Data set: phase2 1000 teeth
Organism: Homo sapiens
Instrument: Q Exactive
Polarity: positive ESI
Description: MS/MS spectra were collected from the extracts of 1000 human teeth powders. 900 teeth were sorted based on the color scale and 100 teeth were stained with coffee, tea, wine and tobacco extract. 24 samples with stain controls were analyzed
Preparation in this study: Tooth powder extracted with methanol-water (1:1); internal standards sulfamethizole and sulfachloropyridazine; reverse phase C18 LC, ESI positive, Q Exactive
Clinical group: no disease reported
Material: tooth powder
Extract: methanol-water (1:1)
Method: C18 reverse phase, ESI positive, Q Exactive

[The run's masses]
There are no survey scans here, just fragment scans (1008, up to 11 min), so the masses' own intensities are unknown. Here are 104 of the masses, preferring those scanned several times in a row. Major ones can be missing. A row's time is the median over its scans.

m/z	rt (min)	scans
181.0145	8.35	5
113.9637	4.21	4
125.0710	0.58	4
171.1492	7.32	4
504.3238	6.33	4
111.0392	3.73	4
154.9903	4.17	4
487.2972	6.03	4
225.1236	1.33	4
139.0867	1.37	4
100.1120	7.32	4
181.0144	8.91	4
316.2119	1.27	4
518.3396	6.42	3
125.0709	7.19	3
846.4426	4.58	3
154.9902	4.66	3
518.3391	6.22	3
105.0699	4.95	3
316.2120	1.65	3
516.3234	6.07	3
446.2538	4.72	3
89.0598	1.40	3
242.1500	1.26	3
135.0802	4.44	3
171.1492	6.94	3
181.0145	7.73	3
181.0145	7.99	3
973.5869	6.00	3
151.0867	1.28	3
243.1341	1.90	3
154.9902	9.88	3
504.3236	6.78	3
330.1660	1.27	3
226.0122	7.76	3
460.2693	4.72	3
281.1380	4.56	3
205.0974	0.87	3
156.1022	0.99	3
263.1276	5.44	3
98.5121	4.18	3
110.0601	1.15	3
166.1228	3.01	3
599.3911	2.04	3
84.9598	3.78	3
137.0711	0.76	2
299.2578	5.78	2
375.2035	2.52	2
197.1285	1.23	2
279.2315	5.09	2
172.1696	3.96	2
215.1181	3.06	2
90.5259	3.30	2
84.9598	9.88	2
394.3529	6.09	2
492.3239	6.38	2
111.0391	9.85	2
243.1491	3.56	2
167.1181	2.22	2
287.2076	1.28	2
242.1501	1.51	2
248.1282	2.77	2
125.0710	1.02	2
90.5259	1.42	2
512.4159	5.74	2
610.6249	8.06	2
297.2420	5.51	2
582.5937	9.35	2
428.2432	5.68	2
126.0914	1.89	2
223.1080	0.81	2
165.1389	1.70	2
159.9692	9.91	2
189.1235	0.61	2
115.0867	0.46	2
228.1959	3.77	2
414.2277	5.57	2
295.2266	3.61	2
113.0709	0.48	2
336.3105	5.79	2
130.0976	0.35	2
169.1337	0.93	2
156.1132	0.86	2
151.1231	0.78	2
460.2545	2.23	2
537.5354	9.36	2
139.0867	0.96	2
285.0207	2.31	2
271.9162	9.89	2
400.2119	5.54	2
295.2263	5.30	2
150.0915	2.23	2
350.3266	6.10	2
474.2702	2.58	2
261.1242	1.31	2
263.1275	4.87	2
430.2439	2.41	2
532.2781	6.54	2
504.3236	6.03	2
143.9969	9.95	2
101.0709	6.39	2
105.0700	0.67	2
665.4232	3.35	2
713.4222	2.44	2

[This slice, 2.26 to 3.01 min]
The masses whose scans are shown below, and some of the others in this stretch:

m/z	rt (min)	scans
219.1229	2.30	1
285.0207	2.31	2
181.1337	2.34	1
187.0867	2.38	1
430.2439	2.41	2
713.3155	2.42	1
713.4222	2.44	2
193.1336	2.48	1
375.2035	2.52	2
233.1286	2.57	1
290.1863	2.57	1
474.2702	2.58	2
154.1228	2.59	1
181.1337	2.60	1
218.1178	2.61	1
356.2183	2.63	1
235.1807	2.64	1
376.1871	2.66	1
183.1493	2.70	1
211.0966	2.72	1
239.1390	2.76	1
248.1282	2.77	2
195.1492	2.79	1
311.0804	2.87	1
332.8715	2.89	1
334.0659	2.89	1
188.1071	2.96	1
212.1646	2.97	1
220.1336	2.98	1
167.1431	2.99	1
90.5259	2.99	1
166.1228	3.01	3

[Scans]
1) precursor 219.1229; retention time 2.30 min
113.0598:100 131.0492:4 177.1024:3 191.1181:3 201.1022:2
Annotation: Likely formula C10H18O5 ([M+H]+, ion C10H19O5+).
Peak formulas, by exact mass: 113.0598: C6H9O2+
Structure candidates for C10H18O5 [M+H]+, most likely first: CC(=O)CCCC(=O)OCCOCCO (in silico) 7%; 2-[2-(2-hydroxyethoxy)ethoxy]ethyl 2-methylprop-2-enoate, C=C(C)C(=O)OCCOCCOCCO 7%; O=C(OCCOCCOCCO)C1CC1 (in silico) 7%; other 79%

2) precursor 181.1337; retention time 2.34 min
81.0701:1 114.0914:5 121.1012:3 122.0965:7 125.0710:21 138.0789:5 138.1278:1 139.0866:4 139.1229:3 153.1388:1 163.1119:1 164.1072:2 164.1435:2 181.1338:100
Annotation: Likely formula C10H16N2O ([M+H]+, ion C10H17N2O+).
Peak formulas, by exact mass: 81.0701: C6H9+; 114.0914: C6H12NO+; 121.1012: C9H13+; 122.0965: C8H12N+; 125.0710: C6H9N2O+; 138.0789: C7H10N2O+•; 138.1278: C9H16N+; 139.0866: C7H11N2O+; 139.1229: C8H15N2+; 153.1388: C9H17N2+; 164.1072: C10H14NO+; 181.1338: precursor

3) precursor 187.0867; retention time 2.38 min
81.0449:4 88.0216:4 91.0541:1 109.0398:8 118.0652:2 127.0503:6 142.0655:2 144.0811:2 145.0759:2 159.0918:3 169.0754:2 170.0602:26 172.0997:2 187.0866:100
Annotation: Likely formula C11H10N2O ([M+H]+, ion C11H11N2O+).
Peak formulas, by exact mass: 81.0449: C4H5N2+; 91.0541: C7H7+; 109.0398: C5H5N2O+; 118.0652: C8H8N+; 142.0655: C10H8N+; 144.0811: C10H10N+; 145.0759: C9H9N2+; 159.0918: C10H11N2+; 169.0754: C11H9N2+; 170.0602: C11H8NO+; 187.0866: precursor

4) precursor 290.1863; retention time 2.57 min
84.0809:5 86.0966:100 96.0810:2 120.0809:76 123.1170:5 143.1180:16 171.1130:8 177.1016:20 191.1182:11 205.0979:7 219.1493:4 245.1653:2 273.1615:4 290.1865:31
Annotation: C16H24N3O2+ fits the precursor's mass; [M+H]+ of C16H23N3O2. Structure not assigned.
Peak formulas, by exact mass: 84.0809: C5H10N+; 86.0966: C5H12N+; 120.0809: C8H10N+; 123.1170: C9H15+; 143.1180: C7H15N2O+; 171.1130: C8H15N2O2+; 177.1016: C10H13N2O+; 191.1182: C11H15N2O+; 205.0979: C11H13N2O2+; 273.1615: C16H21N2O2+; 290.1865: precursor

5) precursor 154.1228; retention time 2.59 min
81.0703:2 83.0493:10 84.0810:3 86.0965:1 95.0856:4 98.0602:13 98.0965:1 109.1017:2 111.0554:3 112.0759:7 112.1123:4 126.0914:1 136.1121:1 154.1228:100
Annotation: Ion formula C9H16NO+; adduct and structure open.
Peak formulas, by exact mass: 81.0703: C6H9+; 83.0493: C5H7O+; 84.0810: C5H10N+; 86.0965: C5H12N+; 95.0856: C7H11+; 98.0602: C5H8NO+; 98.0965: C6H12N+; 109.1017: C8H13+; 112.0759: C6H10NO+; 112.1123: C7H14N+; 126.0914: C7H12NO+; 136.1121: C9H14N+; 154.1228: precursor

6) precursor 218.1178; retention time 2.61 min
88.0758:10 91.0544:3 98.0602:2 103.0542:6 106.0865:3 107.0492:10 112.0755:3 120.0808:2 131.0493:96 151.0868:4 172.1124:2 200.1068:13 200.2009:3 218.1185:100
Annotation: Likely formula C13H15NO2 ([M+H]+, ion C13H16NO2+).
Peak formulas, by exact mass: 88.0758: C4H10NO+; 103.0542: C8H7+; 107.0492: C7H7O+; 131.0493: C9H7O+; 200.1068: C13H14NO+; 218.1185: precursor
Structure candidates for C13H15NO2 [M+H]+, most likely first: 1-morpholin-4-yl-3-phenylprop-2-en-1-one, O=C(C=Cc1ccccc1)N1CCOCC1 45%; other 55%

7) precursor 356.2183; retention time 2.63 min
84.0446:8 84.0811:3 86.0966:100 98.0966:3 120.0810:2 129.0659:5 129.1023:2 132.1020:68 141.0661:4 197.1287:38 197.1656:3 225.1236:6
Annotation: Ion formula C17H30N3O5+; adduct and structure open.
Peak formulas, by exact mass: 84.0446: C4H6NO+; 86.0966: C5H12N+; 129.0659: C5H9N2O2+; 132.1020: C6H14NO2+; 197.1287: C10H17N2O2+; 225.1236: C11H17N2O3+

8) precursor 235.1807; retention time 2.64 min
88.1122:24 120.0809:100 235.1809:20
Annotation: Likely formula C14H22N2O ([M+H]+, ion C14H23N2O+). Class: Carboxylic acids and derivatives.
Peak formulas, by exact mass: 88.1122: C5H14N+; 120.0809: C8H10N+; 235.1809: precursor

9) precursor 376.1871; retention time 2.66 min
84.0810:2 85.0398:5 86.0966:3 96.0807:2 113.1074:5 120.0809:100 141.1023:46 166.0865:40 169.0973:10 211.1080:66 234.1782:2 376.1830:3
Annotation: Likely formula C19H25N3O5 ([M+H]+, ion C19H26N3O5+). Class: Carboxylic acids and derivatives.
Peak formulas, by exact mass: 85.0398: C3H5N2O+; 113.1074: C6H13N2+; 120.0809: C8H10N+; 141.1023: C7H13N2O+; 166.0865: C9H12NO2+; 169.0973: C8H13N2O2+; 211.1080: C10H15N2O3+; 376.1830: precursor
Structure candidates for C19H25N3O5 [M+H]+, most likely first: CC(C)CC1NC(=O)C(CC(=O)NC(Cc2ccccc2)C(=O)O)NC1=O (in silico) 22%; other 78%

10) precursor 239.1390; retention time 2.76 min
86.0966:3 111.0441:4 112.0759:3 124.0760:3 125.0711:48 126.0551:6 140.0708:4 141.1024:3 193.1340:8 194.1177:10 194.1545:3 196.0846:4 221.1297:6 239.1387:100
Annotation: Ion formula C12H19N2O3+; adduct and structure open.
Peak formulas, by exact mass: 86.0966: C5H12N+; 111.0441: C6H7O2+; 112.0759: C6H10NO+; 124.0760: C7H10NO+; 125.0711: C6H9N2O+; 126.0551: C6H8NO2+; 140.0708: C7H10NO2+; 141.1024: C7H13N2O+; 193.1340: C11H17N2O+; 194.1177: C11H16NO2+; 221.1297: C12H17N2O2+; 239.1387: precursor

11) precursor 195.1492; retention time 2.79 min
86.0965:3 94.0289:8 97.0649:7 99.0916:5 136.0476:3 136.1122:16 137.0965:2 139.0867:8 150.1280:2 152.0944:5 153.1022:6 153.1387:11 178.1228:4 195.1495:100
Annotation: Ion formula C11H19N2O+; adduct and structure open.
Peak formulas, by exact mass: 86.0965: C5H12N+; 94.0289: C5H4NO+; 97.0649: C6H9O+; 99.0916: C5H11N2+; 136.1122: C9H14N+; 137.0965: C9H13O+; 139.0867: C7H11N2O+; 150.1280: C10H16N+; 152.0944: C8H12N2O+•; 153.1022: C8H13N2O+; 153.1387: C9H17N2+; 178.1228: C11H16NO+; 195.1495: precursor

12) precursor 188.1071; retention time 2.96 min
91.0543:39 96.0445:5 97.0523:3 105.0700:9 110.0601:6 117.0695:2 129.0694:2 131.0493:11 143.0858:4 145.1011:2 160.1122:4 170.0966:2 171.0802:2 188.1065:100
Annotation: Ion formula C12H14NO+; adduct and structure open.
Peak formulas, by exact mass: 91.0543: C7H7+; 96.0445: C5H6NO+; 105.0700: C8H9+; 110.0601: C6H8NO+; 117.0695: C9H9+; 129.0694: C10H9+; 131.0493: C9H7O+; 143.0858: C11H11+; 145.1011: C11H13+; 160.1122: C11H14N+; 170.0966: C12H12N+; 171.0802: C12H11O+; 188.1065: precursor

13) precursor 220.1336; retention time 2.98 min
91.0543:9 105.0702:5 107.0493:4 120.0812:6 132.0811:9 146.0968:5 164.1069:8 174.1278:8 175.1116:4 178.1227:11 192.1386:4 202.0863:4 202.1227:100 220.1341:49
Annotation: Likely formula C13H17NO2 ([M+H]+, ion C13H18NO2+).
Peak formulas, by exact mass: 91.0543: C7H7+; 105.0702: C8H9+; 107.0493: C7H7O+; 120.0812: C8H10N+; 132.0811: C9H10N+; 146.0968: C10H12N+; 164.1069: C10H14NO+; 174.1278: C12H16N+; 178.1227: C11H16NO+; 192.1386: C12H18NO+; 202.1227: C13H16NO+; 220.1341: precursor

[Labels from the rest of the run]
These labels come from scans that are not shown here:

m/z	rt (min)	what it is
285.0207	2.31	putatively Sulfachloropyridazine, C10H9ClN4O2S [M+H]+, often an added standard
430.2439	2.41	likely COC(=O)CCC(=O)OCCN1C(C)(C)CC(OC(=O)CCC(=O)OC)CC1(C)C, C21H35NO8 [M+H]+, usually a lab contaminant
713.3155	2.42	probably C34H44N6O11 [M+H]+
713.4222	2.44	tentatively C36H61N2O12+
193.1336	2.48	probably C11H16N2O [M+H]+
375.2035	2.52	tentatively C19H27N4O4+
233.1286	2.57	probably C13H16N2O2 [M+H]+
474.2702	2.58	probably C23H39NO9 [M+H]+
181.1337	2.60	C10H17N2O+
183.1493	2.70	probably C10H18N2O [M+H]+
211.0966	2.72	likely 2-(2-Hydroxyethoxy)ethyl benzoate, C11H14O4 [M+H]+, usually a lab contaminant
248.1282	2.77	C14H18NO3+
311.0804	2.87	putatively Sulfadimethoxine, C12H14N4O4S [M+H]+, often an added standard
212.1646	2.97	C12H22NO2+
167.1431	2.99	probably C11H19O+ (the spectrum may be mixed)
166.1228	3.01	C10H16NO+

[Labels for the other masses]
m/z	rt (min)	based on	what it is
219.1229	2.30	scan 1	probably C10H18O5 [M+H]+
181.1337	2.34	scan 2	probably C10H16N2O [M+H]+
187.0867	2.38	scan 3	probably C11H10N2O [M+H]+
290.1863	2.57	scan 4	probably C16H23N3O2 [M+H]+
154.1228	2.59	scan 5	C9H16NO+
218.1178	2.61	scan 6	probably C13H15NO2 [M+H]+
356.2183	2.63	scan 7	C17H30N3O5+
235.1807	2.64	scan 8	probably C14H22N2O [M+H]+
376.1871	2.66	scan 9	probably C19H25N3O5 [M+H]+
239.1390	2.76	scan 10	C12H19N2O3+
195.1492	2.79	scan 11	C11H19N2O+
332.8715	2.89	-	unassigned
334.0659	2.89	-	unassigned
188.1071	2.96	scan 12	C12H14NO+
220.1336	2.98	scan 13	probably C13H17NO2 [M+H]+
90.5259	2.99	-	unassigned